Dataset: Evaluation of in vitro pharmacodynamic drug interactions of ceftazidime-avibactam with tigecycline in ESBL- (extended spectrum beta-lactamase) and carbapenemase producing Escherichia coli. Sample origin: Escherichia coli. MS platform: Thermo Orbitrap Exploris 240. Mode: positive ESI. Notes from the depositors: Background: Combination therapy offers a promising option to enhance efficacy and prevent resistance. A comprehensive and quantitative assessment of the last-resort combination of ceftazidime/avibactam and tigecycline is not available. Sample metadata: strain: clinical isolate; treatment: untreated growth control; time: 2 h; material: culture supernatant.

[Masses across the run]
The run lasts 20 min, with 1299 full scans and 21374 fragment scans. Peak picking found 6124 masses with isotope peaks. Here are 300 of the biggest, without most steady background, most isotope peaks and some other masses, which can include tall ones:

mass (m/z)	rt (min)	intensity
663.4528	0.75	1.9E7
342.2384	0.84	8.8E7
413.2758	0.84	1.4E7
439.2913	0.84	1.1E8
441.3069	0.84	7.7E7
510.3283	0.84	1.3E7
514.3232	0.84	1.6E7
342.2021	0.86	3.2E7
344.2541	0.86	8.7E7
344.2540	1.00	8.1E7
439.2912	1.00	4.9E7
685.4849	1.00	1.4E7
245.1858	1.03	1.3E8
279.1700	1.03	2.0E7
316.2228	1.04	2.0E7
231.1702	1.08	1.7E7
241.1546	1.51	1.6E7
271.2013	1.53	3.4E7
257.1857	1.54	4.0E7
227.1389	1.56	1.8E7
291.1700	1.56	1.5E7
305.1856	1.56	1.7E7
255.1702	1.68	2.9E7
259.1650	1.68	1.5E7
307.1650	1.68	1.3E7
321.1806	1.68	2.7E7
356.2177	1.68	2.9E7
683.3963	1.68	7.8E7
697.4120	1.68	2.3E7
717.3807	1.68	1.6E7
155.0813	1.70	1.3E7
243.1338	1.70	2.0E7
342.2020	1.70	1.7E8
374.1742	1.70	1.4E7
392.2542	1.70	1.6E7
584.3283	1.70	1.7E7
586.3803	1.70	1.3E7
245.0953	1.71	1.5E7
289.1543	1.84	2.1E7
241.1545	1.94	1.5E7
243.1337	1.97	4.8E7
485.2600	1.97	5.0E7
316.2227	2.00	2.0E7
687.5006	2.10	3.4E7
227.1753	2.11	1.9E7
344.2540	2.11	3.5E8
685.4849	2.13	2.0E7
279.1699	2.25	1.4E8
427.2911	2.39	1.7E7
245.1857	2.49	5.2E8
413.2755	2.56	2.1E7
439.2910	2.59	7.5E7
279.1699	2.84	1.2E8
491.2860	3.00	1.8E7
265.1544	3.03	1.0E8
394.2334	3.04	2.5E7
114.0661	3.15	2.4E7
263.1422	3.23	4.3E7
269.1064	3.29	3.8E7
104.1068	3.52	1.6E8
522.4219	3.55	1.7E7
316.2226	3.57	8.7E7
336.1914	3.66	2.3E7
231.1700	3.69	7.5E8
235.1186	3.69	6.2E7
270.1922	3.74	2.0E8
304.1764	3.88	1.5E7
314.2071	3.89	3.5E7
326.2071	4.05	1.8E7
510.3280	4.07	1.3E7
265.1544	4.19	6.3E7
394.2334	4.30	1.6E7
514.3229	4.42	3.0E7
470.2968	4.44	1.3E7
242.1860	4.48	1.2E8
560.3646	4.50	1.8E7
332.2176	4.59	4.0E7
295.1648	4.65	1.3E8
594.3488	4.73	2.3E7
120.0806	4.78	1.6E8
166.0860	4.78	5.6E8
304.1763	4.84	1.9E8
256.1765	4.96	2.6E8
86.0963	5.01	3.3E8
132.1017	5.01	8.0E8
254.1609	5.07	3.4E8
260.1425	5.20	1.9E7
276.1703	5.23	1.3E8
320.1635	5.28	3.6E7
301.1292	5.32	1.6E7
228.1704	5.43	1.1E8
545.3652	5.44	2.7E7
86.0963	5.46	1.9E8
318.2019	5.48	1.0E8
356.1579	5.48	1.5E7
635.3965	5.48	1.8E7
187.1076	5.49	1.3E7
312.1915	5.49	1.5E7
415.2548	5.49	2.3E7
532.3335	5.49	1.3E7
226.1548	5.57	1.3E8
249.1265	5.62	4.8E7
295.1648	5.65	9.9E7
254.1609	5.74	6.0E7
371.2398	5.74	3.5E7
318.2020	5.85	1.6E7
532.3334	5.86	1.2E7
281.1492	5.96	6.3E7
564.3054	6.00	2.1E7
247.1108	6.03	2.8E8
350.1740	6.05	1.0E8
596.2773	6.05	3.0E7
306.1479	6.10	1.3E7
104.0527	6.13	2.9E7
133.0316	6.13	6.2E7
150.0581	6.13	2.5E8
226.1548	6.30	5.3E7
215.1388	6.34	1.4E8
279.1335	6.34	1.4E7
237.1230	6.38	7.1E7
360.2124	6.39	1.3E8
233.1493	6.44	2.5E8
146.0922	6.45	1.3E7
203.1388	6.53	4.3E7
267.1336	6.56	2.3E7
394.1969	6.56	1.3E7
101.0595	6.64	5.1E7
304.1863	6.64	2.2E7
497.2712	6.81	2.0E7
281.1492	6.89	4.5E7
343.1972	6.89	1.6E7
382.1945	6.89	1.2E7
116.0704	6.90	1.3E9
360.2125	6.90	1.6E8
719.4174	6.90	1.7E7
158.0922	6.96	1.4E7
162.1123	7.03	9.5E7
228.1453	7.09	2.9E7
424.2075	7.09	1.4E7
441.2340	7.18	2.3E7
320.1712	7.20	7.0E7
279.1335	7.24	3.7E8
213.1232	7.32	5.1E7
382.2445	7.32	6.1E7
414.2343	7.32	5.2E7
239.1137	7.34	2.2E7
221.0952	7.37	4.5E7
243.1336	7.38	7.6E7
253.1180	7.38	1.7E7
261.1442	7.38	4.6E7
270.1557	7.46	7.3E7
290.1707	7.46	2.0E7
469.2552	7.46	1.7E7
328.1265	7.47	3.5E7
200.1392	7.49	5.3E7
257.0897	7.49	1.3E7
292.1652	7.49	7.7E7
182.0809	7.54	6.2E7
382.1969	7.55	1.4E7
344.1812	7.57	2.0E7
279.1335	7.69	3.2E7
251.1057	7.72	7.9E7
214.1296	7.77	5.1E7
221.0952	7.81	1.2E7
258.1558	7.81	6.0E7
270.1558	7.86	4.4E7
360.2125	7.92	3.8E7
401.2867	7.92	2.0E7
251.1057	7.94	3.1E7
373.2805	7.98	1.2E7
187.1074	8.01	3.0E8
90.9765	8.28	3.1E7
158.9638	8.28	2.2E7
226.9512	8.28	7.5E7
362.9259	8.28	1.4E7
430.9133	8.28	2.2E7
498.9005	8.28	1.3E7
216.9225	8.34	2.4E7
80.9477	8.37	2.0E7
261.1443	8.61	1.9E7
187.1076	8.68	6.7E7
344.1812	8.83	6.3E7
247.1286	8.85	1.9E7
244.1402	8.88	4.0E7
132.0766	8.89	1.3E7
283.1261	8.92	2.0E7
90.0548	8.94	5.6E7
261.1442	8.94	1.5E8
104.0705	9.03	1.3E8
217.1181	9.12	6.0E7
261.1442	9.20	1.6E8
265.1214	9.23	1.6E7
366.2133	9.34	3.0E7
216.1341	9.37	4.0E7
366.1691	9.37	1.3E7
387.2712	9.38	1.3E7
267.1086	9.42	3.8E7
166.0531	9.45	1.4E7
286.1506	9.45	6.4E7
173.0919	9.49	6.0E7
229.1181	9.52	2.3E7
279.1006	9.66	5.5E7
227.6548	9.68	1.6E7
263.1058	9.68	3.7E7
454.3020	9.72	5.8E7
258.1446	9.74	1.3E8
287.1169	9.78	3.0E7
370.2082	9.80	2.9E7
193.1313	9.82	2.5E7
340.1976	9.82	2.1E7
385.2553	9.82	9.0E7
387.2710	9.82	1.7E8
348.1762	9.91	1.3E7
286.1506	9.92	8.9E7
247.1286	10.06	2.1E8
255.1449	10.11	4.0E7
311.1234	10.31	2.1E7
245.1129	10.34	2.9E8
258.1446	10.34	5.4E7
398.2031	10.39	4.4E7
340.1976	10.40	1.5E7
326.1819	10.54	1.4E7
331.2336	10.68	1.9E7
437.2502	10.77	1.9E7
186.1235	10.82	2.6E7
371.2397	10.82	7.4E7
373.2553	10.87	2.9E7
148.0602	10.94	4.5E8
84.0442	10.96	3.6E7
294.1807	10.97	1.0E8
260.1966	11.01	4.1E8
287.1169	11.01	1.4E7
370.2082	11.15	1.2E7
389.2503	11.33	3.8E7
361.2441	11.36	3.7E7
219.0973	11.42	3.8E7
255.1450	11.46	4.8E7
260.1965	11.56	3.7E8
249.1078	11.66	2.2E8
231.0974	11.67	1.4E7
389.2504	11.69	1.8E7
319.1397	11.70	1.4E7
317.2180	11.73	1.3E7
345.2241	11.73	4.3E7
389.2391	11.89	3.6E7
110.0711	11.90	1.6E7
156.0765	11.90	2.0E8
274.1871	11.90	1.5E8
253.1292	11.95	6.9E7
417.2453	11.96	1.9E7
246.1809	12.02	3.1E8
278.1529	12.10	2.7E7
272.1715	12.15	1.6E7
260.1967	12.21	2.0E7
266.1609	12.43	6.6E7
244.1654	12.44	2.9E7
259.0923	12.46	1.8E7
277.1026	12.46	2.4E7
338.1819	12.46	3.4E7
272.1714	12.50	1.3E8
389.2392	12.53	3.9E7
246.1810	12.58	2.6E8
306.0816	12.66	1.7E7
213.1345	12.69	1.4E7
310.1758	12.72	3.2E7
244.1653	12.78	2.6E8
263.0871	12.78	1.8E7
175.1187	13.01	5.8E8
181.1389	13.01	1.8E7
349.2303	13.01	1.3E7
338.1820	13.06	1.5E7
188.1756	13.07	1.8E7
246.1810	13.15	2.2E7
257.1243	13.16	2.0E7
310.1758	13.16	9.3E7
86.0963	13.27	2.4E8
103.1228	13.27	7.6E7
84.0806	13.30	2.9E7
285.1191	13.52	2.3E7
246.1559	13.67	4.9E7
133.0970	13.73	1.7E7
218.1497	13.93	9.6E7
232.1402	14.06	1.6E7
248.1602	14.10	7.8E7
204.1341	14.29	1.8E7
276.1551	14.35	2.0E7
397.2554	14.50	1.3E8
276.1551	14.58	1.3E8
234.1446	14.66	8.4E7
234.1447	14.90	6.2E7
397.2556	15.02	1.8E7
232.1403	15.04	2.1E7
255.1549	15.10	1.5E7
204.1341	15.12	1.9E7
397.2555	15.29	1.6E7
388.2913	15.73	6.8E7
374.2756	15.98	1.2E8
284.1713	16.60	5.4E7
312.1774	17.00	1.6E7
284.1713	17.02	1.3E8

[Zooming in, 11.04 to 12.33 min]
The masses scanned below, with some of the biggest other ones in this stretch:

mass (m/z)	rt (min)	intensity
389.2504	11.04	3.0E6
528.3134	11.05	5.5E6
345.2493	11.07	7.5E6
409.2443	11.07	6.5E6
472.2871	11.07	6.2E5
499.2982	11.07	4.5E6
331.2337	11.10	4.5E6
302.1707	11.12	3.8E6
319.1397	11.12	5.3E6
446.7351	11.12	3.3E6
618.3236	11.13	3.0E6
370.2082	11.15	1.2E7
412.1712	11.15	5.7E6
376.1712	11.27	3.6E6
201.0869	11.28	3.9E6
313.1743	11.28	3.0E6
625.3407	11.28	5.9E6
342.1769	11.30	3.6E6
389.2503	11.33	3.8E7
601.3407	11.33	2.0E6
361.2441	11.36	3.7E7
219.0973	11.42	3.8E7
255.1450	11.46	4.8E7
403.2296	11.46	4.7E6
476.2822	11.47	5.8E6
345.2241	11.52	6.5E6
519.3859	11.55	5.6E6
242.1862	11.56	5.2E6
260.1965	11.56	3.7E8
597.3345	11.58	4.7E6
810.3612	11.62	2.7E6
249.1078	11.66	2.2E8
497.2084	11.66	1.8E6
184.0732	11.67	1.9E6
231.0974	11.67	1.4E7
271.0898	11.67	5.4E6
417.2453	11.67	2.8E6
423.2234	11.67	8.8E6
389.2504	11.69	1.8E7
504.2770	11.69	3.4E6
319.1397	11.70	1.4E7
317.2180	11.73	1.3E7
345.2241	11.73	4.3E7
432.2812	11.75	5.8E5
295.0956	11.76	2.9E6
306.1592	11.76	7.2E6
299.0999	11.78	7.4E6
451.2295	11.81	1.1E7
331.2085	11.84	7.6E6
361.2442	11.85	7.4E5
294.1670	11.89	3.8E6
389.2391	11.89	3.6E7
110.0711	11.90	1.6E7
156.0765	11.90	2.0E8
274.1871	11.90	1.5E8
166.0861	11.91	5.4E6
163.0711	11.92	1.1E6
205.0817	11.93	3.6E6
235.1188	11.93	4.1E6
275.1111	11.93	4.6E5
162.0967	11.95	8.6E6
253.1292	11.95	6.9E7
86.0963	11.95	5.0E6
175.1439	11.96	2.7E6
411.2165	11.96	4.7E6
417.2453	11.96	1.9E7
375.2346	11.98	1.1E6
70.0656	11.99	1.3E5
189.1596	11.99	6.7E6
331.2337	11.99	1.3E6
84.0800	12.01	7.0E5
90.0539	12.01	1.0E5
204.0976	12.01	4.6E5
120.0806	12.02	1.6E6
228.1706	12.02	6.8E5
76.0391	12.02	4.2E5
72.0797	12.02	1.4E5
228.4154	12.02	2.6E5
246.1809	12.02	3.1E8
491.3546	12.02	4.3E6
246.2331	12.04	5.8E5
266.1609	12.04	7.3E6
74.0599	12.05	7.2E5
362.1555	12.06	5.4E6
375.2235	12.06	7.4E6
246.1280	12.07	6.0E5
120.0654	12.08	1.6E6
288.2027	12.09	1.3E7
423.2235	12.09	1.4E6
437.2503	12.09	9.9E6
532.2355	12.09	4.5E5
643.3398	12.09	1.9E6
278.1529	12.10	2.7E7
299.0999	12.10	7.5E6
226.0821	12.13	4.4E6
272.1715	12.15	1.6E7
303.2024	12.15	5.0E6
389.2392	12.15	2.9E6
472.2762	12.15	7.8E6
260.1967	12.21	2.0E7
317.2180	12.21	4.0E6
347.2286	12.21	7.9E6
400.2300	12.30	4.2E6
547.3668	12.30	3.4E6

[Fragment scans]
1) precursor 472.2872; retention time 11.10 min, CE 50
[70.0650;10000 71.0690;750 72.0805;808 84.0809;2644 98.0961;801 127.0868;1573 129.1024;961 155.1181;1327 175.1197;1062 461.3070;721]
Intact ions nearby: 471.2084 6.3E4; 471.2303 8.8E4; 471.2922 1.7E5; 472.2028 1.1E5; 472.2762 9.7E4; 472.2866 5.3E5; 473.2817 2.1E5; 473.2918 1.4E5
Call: Small ions: 155.1181 C8H15N2O+, 129.1024 C6H13N2O+, 127.0868 C6H11N2O+, 98.0961 C6H12N+, 84.0809 C5H10N+, 72.0805 C4H10N+, 70.0650 C4H8N+. Possible markers: 84.0809 (lysine or pipecolate immonium), 70.0650 (proline immonium). Tentative formulas, best first: C20H38N7O6+ 0.11. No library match.

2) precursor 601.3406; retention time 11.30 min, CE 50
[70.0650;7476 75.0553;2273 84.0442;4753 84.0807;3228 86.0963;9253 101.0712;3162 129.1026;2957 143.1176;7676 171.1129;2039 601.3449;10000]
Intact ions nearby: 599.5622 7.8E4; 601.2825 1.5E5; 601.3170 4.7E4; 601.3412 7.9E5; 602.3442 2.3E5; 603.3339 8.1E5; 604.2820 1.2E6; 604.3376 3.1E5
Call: Small ions: 171.1129 C8H15N2O2+, 143.1176 C7H15N2O+, 129.1026 C6H13N2O+, 101.0712 C4H9N2O+, 86.0963 C5H12N+, 84.0807 C5H10N+, 84.0442 C4H6NO+, 75.0553 C2H7N2O+, 70.0650 C4H8N+. Possible markers: 86.0963 (leucine or isoleucine immonium), 84.0807 (lysine or pipecolate immonium), 84.0442 (glutamate or glutamine fragment). Tentative formulas, best first: C33H42FN8O2+ 0.11. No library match.

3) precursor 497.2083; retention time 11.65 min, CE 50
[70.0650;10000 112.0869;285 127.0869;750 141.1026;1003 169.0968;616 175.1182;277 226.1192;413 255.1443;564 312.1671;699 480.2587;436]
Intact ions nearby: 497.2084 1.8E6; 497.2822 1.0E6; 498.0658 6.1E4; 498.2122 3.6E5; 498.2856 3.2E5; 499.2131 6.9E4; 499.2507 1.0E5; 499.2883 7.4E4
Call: C18H33N4O12+; most likely C9H16N2O6 as [2M+H]+. No structure assigned. Likely class: Carboxylic acids and derivatives. Another ion of the same compound would help confirm this.
Peak assignments:
226.1192: C10H16N3O3+
169.0968: C8H13N2O2+
141.1026: C7H13N2O+
127.0869: C6H11N2O+
70.0650: C4H8N+

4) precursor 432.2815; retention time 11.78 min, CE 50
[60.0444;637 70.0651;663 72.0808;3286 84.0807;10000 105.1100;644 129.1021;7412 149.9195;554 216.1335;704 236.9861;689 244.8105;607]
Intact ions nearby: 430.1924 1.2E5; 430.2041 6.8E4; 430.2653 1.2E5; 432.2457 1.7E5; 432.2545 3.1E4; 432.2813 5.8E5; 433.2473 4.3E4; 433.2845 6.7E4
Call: C19H38N5O6+; most likely C19H37N5O6 as [M+H]+. No structure assigned.
Peak assignments:
216.1335: C9H18N3O3+
129.1021: C6H13N2O+
84.0807: C5H10N+
72.0808: C4H10N+
70.0651: C4H8N+
60.0444: C2H6NO+

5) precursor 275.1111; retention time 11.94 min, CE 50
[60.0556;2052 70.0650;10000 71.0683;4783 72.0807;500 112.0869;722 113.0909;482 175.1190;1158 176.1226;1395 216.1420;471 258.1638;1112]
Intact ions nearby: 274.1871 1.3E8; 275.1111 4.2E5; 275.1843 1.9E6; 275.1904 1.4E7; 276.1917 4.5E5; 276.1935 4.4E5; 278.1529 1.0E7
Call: [M+Na]+ of C11H16N4O3; probably Pro-His, O=C(O)C(Cc1cnc[nH]1)NC(=O)C1CCCN1 or a near isomer. Another ion of the same compound would help confirm this. The spectrum may be mixed.
Peak assignments:
112.0869: C5H10N3+ loss of C6H6NNaO3
72.0807: C4H10N+
70.0650: C4H8N+

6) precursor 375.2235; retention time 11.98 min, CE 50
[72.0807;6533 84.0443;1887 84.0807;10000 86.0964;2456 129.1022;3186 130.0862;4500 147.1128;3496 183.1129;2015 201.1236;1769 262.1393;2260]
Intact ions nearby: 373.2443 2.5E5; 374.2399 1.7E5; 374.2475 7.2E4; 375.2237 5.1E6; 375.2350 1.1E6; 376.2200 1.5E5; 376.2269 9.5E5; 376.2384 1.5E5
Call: C16H31N4O6+; most likely C16H30N4O6 as [M+H]+. No structure assigned. Likely class: Polypeptides.
Chance of each structure for C16H30N4O6 [M+H]+:
glutamylvalyllysine, CC(C)C(NC(=O)C(N)CCC(=O)O)C(=O)NC(CCCCN)C(=O)O 53%
other 47%
Peak assignments:
262.1393: C10H20N3O5+ loss of C6H11NO
201.1236: C9H17N2O3+ loss of C7H14N2O3
183.1129: C9H15N2O2+ loss of C7H16N2O4
147.1128: C6H15N2O2+
130.0862: C6H12NO2+
129.1022: C6H13N2O+
86.0964: C5H12N+
84.0807: C5H10N+
84.0443: C4H6NO+
72.0807: C4H10N+

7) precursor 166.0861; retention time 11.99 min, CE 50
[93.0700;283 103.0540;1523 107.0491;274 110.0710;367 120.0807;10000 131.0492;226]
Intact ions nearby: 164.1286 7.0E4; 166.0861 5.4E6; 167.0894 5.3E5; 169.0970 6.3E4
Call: [M+H]+ of Phenylalanine (C9H11NO2); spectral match. NC(Cc1ccccc1)C(=O)O. Compound class: Organic acids and derivatives > Carboxylic acids and derivatives.
Peak assignments:
131.0492: C9H7O+ loss of H2O + NH3
120.0807: C8H10N+ loss of CH2O2
107.0491: C7H7O+ loss of C2H5NO
103.0540: C8H7+ loss of CH5NO2
93.0700: C7H9+ loss of C2H3NO2

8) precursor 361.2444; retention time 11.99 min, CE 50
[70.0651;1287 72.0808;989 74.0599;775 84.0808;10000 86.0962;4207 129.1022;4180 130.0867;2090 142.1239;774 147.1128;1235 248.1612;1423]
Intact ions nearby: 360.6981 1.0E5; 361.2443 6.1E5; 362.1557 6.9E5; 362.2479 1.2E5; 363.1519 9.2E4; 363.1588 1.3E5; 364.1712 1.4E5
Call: C16H33N4O5+; most likely C16H32N4O5 as [M+H]+. No structure assigned. Likely class: Polypeptides.
Chance of each structure for C16H32N4O5 [M+H]+:
isoleucylthreonyllysine, CCC(C)C(N)C(=O)NC(C(=O)NC(CCCCN)C(=O)O)C(C)O 47%
leucylthreonyllysine, CC(C)CC(N)C(=O)NC(C(=O)NC(CCCCN)C(=O)O)C(C)O 5%
other 48%
Peak assignments:
147.1128: C6H15N2O2+
130.0867: C6H12NO2+
129.1022: C6H13N2O+
86.0962: C5H12N+
84.0808: C5H10N+
74.0599: C3H8NO+
72.0808: C4H10N+
70.0651: C4H8N+

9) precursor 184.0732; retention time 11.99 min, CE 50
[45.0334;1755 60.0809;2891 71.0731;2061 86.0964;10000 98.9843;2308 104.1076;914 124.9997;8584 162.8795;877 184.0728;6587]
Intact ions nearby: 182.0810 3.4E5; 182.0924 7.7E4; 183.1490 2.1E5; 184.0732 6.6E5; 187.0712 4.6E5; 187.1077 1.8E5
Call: Ion formula C5H15NO4P+; adduct and structure open.
Peak assignments:
184.0728: C5H15NO4P+ (precursor)
124.9997: C2H6O4P+ loss of C3H9N
104.1076: C5H14NO+ loss of HPO3
98.9843: H4O4P+ loss of C5H11N
86.0964: C5H12N+ loss of H3PO4
60.0809: C3H10N+ loss of C2H5O4P
45.0334: C2H5O+ loss of C3H10NO3P

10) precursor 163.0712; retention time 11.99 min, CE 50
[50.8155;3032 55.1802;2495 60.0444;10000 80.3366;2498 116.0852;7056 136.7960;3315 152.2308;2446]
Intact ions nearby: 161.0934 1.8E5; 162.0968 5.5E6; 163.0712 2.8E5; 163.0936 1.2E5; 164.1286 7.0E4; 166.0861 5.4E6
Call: C5H11N2O4+; most likely C5H10N2O4 as [M+H]+. No structure assigned. Much of the strong signal is not assigned to this ion.

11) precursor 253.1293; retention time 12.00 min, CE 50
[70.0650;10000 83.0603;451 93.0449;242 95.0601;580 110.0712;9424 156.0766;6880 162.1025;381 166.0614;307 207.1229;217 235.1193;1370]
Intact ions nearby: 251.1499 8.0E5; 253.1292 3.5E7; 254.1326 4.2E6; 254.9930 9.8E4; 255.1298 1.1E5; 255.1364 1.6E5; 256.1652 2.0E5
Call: Elutes with scan 5, and the two masses fit one molecule, C11H16N4O3, as [M+Na]+ there and [M+H]+ here. So this ion is probably C11H17N4O3+.
Peak assignments:
235.1193: C11H15N4O2+ loss of H2O
156.0766: C6H10N3O2+ loss of C5H7NO
110.0712: C5H8N3+ loss of C6H9NO3
95.0601: C5H7N2+ loss of C6H10N2O3
83.0603: C4H7N2+ loss of C7H10N2O3
70.0650: C4H8N+ loss of C7H9N3O3

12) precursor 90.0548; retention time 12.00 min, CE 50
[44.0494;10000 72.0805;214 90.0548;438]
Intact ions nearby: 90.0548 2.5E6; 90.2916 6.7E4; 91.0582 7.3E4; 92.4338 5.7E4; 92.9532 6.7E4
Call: Ion formula C3H8NO2+; adduct and structure open.
Peak assignments:
90.0548: C3H8NO2+ (precursor)
44.0494: C2H6N+ loss of CH2O2

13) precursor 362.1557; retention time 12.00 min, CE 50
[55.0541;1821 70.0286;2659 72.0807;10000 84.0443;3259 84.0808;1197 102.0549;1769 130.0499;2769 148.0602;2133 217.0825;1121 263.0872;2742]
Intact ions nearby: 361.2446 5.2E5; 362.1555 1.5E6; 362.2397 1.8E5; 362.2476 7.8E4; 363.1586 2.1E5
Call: Tentatively Val-Asp-Glu, CC(C)C(N)C(=O)NC(CC(=O)O)C(=O)NC(CCC(=O)O)C(=O)O or a related isomer (C14H23N3O8, [M+H]+).
Chance of each structure for C14H23N3O8 [M+H]+:
Val-Asp-Glu, CC(C)C(N)C(=O)NC(CC(=O)O)C(=O)NC(CCC(=O)O)C(=O)O 26%
CC(C)C(N)C(=O)NC(CC(=O)NC(CCC(=O)O)C(=O)O)C(=O)O (in silico) 4%
other 70%
Peak assignments:
263.0872: C9H15N2O7+ loss of C5H9NO
217.0825: C8H13N2O5+ loss of C6H11NO3
148.0602: C5H10NO4+
130.0499: C5H8NO3+
102.0549: C4H8NO2+
84.0808: C5H10N+
84.0443: C4H6NO+
72.0807: C4H10N+
70.0286: C3H4NO+
55.0541: C4H7+

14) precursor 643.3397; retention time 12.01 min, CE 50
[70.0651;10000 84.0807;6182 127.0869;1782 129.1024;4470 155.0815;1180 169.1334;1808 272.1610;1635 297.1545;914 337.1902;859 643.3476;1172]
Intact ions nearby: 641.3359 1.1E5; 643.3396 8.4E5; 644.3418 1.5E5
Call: C27H47N8O10+; most likely C27H46N8O10 as [M+H]+. No structure assigned. Likely class: Polypeptides.
Peak assignments:
643.3476: C27H47N8O10+ (precursor)
337.1902: C21H25N2O2+
169.1334: C9H17N2O+
155.0815: C7H11N2O2+
129.1024: C6H13N2O+
127.0869: C6H11N2O+
84.0807: C5H10N+
70.0651: C4H8N+

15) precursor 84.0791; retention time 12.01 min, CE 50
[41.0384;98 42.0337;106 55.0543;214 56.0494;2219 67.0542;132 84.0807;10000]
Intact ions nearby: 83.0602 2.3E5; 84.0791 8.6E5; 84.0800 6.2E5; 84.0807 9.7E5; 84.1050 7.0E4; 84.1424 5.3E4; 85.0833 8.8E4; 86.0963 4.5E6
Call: C5H10N+; most likely C5H9N as [M+H]+. No structure assigned. The spectrum may be mixed.
Chance of each structure for C5H9N [M+H]+:
Pentanenitrile, CCCCC#N 11%
2-ethyl-3-methyl-2H-azirine, CCC1N=C1C 5%
2-Methylbutyronitrile, CCC(C)C#N 5%
other 79%
Peak assignments:
84.0807: C5H10N+ (precursor)
67.0542: C5H7+ loss of NH3
56.0494: C3H6N+ loss of C2H4
55.0543: C4H7+ loss of CH3N
42.0337: C2H4N+ loss of C3H6
41.0384: C3H5+ loss of C2H5N

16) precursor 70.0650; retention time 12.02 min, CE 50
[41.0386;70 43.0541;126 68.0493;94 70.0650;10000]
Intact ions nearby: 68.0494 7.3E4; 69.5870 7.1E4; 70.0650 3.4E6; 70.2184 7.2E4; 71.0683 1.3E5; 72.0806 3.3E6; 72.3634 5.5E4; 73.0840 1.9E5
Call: Ion formula C4H8N+; adduct and structure open. May be an in-source fragment.
Peak assignments:
70.0650: C4H8N+ (precursor)
43.0541: C3H7+ loss of HCN
41.0386: C3H5+ loss of CH3N

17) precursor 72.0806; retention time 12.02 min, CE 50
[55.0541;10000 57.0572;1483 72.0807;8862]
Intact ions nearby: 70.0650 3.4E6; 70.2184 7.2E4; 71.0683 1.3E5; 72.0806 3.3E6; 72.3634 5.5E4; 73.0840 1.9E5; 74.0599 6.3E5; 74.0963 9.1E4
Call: Ion formula C4H10N+; adduct and structure open.
Peak assignments:
72.0807: C4H10N+ (precursor)
55.0541: C4H7+ loss of NH3

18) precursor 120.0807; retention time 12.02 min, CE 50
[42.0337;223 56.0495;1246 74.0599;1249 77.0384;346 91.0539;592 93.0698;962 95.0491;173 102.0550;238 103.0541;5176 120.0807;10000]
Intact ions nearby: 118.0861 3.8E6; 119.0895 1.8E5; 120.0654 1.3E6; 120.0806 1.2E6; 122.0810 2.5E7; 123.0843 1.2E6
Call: Ion formula C8H10N+; adduct and structure open. May be an in-source fragment.
Peak assignments:
120.0807: C8H10N+ (precursor)
103.0541: C8H7+ loss of NH3
93.0698: C7H9+ loss of HCN
91.0539: C7H7+ loss of CH3N
77.0384: C6H5+ loss of C2H5N
56.0495: C3H6N+ loss of C5H4
42.0337: C2H4N+ loss of C6H6

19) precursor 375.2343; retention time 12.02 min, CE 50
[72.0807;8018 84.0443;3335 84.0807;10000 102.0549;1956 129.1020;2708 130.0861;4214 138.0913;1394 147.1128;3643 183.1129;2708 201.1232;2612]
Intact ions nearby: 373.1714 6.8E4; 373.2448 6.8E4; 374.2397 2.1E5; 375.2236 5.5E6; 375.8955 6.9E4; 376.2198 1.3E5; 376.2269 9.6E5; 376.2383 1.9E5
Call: C15H31N6O5+; most likely C15H30N6O5 as [M+H]+. No structure assigned. A better scan would help confirm this. The spectrum may be mixed.
Peak assignments:
201.1232: C9H17N2O3+ loss of C6H14N4O2
183.1129: C9H15N2O2+ loss of C6H16N4O3
147.1128: C6H15N2O2+
138.0913: C8H12NO+
130.0861: C6H12NO2+
129.1020: C6H13N2O+
102.0549: C4H8NO2+
84.0807: C5H10N+
84.0443: C4H6NO+
72.0807: C4H10N+

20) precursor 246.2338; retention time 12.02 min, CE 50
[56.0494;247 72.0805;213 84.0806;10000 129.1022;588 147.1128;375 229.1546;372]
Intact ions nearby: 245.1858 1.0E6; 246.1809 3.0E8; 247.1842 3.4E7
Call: Formula: undetermined. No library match. The spectrum may be mixed.

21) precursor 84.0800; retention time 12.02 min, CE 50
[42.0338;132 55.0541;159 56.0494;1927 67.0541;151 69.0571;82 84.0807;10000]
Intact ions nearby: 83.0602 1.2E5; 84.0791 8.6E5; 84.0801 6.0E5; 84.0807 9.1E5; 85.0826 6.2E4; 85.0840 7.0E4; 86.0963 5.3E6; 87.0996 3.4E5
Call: Mass differences fit C2H4 to 56.0494. Small ions: 67.0541 C5H7+, 56.0494 C3H6N+, 55.0541 C4H7+, 42.0338 C2H4N+. Formula: undetermined. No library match. The spectrum may be mixed.

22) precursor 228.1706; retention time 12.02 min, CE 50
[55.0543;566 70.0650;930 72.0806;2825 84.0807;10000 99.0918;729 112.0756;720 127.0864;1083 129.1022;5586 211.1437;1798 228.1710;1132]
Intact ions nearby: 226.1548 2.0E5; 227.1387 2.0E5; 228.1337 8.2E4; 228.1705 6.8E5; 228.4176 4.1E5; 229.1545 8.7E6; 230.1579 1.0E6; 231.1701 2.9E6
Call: Ion formula C11H22N3O2+; adduct and structure open. Likely class: Carboxylic acids and derivatives.
Peak assignments:
228.1710: C11H22N3O2+ (precursor)
211.1437: C11H19N2O2+ loss of NH3
129.1022: C6H13N2O+ loss of C5H9NO
127.0864: C6H11N2O+ loss of C5H11NO
112.0756: C6H10NO+ loss of C5H12N2O
99.0918: C5H11N2+ loss of C6H11NO2
84.0807: C5H10N+ loss of C6H12N2O2
72.0806: C4H10N+ loss of C7H12N2O2
70.0650: C4H8N+ loss of C7H14N2O2
55.0543: C4H7+ loss of C7H15N3O2

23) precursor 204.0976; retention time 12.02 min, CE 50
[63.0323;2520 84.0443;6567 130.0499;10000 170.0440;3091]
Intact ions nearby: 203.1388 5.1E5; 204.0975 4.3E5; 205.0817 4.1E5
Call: Tentatively Glycyl-L-glutamine, NCC(=O)NC(CCC(N)=O)C(=O)O or a related isomer (C7H13N3O4, [M+H]+).
Peak assignments:
130.0499: C5H8NO3+ loss of C2H6N2O
84.0443: C4H6NO+ loss of C3H8N2O3

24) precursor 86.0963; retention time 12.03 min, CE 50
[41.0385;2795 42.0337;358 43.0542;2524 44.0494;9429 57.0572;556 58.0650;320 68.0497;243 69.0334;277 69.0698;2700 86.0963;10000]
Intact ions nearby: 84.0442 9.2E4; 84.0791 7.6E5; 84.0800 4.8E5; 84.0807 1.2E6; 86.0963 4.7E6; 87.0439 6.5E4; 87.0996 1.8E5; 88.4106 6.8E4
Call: Ion formula C5H12N+; adduct and structure open.
Peak assignments:
86.0963: C5H12N+ (precursor)
69.0698: C5H9+ loss of NH3
44.0494: C2H6N+ loss of C3H6
43.0542: C3H7+ loss of C2H5N
41.0385: C3H5+ loss of C2H7N

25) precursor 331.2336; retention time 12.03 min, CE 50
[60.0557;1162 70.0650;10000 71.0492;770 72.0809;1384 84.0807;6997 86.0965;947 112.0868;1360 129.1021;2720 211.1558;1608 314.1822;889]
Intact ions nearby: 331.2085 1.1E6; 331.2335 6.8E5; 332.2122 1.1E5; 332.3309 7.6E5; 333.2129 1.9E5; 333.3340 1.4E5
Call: C15H31N4O4+; most likely C15H30N4O4 as [M+H]+. No structure assigned.
Peak assignments:
211.1558: C10H19N4O+ loss of C5H12O3
129.1021: C6H13N2O+
112.0868: C5H10N3+
86.0965: C5H12N+
84.0807: C5H10N+
72.0809: C4H10N+
71.0492: C4H7O+
70.0650: C4H8N+

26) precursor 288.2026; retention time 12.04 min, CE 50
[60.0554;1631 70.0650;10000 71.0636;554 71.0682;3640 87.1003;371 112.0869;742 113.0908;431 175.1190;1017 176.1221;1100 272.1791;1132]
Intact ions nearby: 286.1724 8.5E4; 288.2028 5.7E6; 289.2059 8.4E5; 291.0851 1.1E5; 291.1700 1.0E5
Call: C12H26N5O3+; most likely C12H25N5O3 as [M+H]+. No structure assigned. Likely class: Carboxylic acids and derivatives.
Peak assignments:
175.1190: C6H15N4O2+ loss of C6H11NO
112.0869: C5H10N3+ loss of C7H16N2O3
70.0650: C4H8N+

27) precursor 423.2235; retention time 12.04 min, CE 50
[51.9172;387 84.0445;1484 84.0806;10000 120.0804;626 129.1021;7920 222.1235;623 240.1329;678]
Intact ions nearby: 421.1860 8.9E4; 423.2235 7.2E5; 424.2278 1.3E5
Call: C20H31N4O6+; most likely C20H30N4O6 as [M+H]+. No structure assigned.
Chance of each structure for C20H30N4O6 [M+H]+:
Glu-Lys-Phe, NCCCCC(NC(=O)C(N)CCC(=O)O)C(=O)NC(Cc1ccccc1)C(=O)O 45%
Lys-Glu-Phe, NCCCCC(N)C(=O)NC(CCC(=O)O)C(=O)NC(Cc1ccccc1)C(=O)O 4%
other 51%
Peak assignments:
222.1235: C11H16N3O2+
129.1021: C6H13N2O+
120.0804: C8H10N+
84.0806: C5H10N+
84.0445: C4H6NO+

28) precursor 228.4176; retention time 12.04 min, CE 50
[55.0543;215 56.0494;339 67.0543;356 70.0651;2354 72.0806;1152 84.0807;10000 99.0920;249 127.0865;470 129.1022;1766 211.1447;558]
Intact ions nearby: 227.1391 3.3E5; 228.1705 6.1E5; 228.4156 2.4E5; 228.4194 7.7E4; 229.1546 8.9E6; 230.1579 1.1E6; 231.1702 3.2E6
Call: Formula: undetermined. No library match. The spectrum may be mixed.

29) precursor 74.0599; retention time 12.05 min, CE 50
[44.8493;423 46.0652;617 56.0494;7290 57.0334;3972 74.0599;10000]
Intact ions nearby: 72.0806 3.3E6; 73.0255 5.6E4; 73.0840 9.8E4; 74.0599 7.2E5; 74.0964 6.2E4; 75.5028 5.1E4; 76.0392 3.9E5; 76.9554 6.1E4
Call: C3H8NO+; most likely C3H7NO as [M+H]+. No structure assigned.
Chance of each structure for C3H7NO [M+H]+:
Aminoacetone, CC(=O)CN 39%
Propanamide, CCC(N)=O 9%
2-aminoprop-2-en-1-ol, C=C(N)CO 3%
other 49%
Peak assignments:
74.0599: C3H8NO+ (precursor)
57.0334: C3H5O+ loss of NH3
56.0494: C3H6N+ loss of H2O
46.0652: C2H8N+ loss of CO

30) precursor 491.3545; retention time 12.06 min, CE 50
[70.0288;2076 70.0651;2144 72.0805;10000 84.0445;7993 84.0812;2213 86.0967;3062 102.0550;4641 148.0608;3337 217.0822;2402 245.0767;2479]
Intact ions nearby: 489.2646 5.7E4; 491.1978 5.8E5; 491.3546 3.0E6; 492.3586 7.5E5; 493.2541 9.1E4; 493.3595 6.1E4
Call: C22H47N6O6+; most likely C11H23N3O3 as [2M+H]+. No structure assigned. Likely class: Carboxylic acids and derivatives. Another ion of the same compound would help confirm this.
Peak assignments:
245.0767: C9H13N2O6+
102.0550: C4H8NO2+
86.0967: C5H12N+
84.0812: C5H10N+
84.0445: C4H6NO+
72.0805: C4H10N+
70.0651: C4H8N+
70.0288: C3H4NO+

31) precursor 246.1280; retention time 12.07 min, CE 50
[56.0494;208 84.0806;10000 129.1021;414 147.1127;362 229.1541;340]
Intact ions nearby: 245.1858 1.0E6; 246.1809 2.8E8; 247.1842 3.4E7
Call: Small ions: 84.0806 C5H10N+. Possible markers: 84.0806 (lysine or pipecolate immonium). Tentative formulas, best first: C18H16N+ 0.60. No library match. The spectrum may be mixed.

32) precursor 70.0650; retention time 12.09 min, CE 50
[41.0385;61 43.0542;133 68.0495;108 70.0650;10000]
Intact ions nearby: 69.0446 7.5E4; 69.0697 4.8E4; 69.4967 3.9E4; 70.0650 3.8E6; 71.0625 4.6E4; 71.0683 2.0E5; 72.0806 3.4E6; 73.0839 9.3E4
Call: Ion formula C4H8N+; adduct and structure open. May be an in-source fragment.
Peak assignments:
70.0650: C4H8N+ (precursor)
43.0542: C3H7+ loss of HCN
41.0385: C3H5+ loss of CH3N

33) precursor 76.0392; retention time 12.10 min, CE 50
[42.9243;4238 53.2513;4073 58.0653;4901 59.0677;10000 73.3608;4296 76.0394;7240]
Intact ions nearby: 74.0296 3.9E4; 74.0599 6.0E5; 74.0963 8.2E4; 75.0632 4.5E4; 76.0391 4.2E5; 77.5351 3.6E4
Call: Ion formula probably C2H6NO2+. Much of the strong signal is not assigned to this ion.

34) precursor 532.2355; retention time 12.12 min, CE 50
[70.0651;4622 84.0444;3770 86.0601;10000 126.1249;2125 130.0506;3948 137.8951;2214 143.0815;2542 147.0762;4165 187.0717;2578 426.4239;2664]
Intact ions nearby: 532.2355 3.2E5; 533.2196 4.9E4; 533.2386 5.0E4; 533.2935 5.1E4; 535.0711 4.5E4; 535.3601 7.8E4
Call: Ion formula probably C20H34N7O10+.
Chance of each structure for C20H33N7O10 [M+H]+:
NC(=O)CCC(NC(=O)C(CCC(N)=O)NC(=O)C(CCC(N)=O)NC(=O)C(N)CCC(=O)O)C(=O)O (in silico) 11%
other 89%
Peak assignments:
147.0762: C5H11N2O3+
143.0815: C6H11N2O2+
130.0506: C5H8NO3+
86.0601: C4H8NO+
84.0444: C4H6NO+
70.0651: C4H8N+

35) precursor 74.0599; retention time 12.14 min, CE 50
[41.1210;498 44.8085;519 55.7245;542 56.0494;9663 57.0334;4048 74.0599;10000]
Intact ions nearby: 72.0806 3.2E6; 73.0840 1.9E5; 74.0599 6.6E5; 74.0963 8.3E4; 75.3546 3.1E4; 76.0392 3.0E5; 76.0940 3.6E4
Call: C3H8NO+; most likely C3H7NO as [M+H]+. No structure assigned.
Chance of each structure for C3H7NO [M+H]+:
Aminoacetone, CC(=O)CN 39%
Propanamide, CCC(N)=O 9%
2-aminoprop-2-en-1-ol, C=C(N)CO 3%
other 49%
Peak assignments:
74.0599: C3H8NO+ (precursor)
57.0334: C3H5O+ loss of NH3
56.0494: C3H6N+ loss of H2O

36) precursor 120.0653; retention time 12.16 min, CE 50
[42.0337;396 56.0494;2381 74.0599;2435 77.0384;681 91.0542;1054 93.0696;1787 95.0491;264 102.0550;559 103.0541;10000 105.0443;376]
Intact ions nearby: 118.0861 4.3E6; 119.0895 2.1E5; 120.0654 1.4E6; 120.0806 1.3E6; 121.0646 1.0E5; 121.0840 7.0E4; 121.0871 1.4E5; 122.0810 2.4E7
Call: Ion formula C4H10NO3+; adduct and structure open.

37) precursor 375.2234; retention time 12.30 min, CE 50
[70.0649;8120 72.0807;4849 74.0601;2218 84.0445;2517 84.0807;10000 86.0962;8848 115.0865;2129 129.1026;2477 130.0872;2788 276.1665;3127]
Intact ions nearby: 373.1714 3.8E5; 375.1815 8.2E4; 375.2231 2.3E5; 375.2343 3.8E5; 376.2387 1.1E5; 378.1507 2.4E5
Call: Tentatively glutamylvalyllysine, CC(C)C(NC(=O)C(N)CCC(=O)O)C(=O)NC(CCCCN)C(=O)O or a related isomer (C16H30N4O6, [M+H]+). Likely class: Polypeptides. A better scan would help confirm this. The spectrum may be mixed.
Peak assignments:
129.1026: C6H13N2O+
115.0865: C5H11N2O+
86.0962: C5H12N+
84.0807: C5H10N+
84.0445: C4H6NO+
74.0601: C3H8NO+
72.0807: C4H10N+
70.0649: C4H8N+

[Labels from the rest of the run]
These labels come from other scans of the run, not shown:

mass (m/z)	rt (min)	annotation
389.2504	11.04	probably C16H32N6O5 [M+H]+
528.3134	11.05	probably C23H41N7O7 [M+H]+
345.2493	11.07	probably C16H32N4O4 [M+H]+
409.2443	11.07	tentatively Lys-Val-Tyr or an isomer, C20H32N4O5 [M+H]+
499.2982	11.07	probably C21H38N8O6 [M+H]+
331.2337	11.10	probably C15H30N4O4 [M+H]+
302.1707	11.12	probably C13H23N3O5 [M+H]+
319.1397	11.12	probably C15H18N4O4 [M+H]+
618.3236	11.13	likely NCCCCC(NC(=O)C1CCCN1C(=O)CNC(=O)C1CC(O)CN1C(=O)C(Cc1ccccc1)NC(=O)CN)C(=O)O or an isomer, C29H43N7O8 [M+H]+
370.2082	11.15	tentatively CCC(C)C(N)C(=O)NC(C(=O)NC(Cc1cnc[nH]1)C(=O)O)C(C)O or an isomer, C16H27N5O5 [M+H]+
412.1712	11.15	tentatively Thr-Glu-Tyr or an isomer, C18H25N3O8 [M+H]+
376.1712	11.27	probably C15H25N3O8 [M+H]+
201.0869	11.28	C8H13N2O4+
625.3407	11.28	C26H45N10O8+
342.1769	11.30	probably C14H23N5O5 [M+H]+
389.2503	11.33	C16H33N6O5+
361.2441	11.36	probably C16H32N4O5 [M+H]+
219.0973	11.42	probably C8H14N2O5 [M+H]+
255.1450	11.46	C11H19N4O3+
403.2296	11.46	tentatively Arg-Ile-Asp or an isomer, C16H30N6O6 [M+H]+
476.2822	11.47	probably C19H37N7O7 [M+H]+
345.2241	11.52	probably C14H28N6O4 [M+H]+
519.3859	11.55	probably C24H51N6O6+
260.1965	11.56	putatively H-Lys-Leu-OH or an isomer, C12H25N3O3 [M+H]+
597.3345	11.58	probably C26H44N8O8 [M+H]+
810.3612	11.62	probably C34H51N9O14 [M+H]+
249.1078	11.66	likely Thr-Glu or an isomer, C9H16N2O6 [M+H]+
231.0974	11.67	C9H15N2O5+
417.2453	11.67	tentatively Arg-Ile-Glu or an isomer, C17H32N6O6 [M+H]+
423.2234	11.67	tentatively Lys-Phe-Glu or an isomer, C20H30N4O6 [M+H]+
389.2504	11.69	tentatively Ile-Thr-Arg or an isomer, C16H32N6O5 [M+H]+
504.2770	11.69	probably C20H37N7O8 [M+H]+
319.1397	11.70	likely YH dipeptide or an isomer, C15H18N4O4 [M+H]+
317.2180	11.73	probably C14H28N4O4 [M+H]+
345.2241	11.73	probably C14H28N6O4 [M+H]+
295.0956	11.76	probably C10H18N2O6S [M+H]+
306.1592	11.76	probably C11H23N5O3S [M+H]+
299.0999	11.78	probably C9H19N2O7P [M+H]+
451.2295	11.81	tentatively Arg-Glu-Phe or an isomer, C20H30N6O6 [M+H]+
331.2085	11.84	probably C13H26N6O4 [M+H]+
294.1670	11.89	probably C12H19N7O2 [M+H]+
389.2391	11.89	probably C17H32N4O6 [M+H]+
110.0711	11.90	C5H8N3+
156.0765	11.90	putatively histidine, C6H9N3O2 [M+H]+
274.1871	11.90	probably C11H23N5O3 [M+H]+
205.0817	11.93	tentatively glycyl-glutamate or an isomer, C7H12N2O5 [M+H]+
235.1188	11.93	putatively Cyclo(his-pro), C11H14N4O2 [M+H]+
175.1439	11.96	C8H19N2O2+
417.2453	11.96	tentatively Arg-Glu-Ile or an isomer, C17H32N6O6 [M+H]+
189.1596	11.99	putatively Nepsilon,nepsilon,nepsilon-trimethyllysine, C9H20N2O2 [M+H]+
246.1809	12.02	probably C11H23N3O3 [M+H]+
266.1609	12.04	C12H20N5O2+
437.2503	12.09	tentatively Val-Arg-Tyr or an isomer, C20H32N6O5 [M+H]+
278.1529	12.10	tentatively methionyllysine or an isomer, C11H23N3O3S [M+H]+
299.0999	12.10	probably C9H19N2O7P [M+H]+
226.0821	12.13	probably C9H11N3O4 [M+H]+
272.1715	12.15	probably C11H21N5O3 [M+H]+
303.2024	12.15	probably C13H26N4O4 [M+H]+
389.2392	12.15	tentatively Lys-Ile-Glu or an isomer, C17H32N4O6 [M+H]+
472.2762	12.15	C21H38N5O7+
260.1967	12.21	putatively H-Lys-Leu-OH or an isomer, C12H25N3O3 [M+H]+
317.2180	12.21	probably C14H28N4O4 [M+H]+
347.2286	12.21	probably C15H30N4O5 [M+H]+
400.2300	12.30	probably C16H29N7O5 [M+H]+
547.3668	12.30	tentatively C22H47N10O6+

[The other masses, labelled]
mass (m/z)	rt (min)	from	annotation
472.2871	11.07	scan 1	unknown
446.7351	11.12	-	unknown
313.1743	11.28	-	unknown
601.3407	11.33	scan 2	unknown
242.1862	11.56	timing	probably [M+H-H2O]+ of the molecule that gives 260.1965 (putatively H-Lys-Leu-OH or an isomer)
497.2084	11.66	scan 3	probably C9H16N2O6 [2M+H]+
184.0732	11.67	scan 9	C5H15NO4P+
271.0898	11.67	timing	probably [M+Na]+ of the molecule that gives 249.1078 (likely Thr-Glu or an isomer)
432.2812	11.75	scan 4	probably C19H37N5O6 [M+H]+
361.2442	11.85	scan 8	probably C16H32N4O5 [M+H]+
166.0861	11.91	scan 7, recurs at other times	putatively Phenylalanine, C9H11NO2 [M+H]+ (perhaps background, or a peak's tail)
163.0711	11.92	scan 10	probably C5H10N2O4 [M+H]+ (the spectrum may be mixed)
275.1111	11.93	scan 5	likely Pro-His or an isomer, C11H16N4O3 [M+Na]+ (the spectrum may be mixed)
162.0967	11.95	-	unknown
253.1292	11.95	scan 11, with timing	probably [M+H]+ of the molecule that gives 275.1111 (likely Pro-His or an isomer)
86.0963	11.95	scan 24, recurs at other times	C5H12N+ (perhaps background, or a peak's tail)
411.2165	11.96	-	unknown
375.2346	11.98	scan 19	probably C15H30N6O5 [M+H]+ (the spectrum may be mixed)
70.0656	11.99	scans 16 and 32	C4H8N+
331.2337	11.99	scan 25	probably C15H30N4O4 [M+H]+
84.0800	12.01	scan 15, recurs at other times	probably C5H9N [M+H]+ (the spectrum may be mixed) (perhaps background, or a peak's tail)
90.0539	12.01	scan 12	C3H8NO2+
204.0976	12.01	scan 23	tentatively Glycyl-L-glutamine or an isomer, C7H13N3O4 [M+H]+
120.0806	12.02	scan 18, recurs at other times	C8H10N+ (perhaps background, or a peak's tail)
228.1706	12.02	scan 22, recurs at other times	C11H22N3O2+ (perhaps background, or a peak's tail)
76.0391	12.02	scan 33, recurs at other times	tentatively C2H6NO2+ (the spectrum may be mixed) (perhaps background, or a peak's tail)
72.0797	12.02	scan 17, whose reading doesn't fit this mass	unknown
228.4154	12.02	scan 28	unknown
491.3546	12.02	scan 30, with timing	probably [2M+H]+ of the molecule that gives 246.1809 (C11H23N3O3)
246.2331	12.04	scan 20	unknown
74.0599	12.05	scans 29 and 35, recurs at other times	probably C3H7NO [M+H]+ (perhaps background, or a peak's tail)
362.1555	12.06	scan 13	tentatively Val-Asp-Glu or an isomer, C14H23N3O8 [M+H]+
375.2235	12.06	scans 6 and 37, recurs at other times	tentatively glutamylvalyllysine or an isomer, C16H30N4O6 [M+H]+ (the spectrum may be mixed) (perhaps background, or a peak's tail)
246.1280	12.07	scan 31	unknown
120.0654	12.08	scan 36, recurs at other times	probably C4H10NO3+ (perhaps background, or a peak's tail)
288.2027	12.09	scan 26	probably C12H25N5O3 [M+H]+
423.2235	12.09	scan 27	probably C20H30N4O6 [M+H]+
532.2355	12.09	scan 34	tentatively C20H34N7O10+
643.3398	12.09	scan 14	probably C27H46N8O10 [M+H]+

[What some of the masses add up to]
- At 11.56 min, 2 masses probably come from one molecule, putatively H-Lys-Leu-OH or an isomer (C12H25N3O3): 260.1965 [M+H]+ and 242.1862 [M+H-H2O]+.
- At 11.66 min, 2 masses probably come from one molecule, likely Thr-Glu or an isomer (C9H16N2O6): 249.1078 [M+H]+ and 271.0898 [M+Na]+.
- At 11.93 min, 2 masses probably come from one molecule, likely Pro-His or an isomer (C11H16N4O3): 275.1111 [M+Na]+ and 253.1292 [M+H]+.
- At 12.02 min, 2 masses probably come from one molecule, C11H23N3O3: 246.1809 [M+H]+ and 491.3546 [2M+H]+.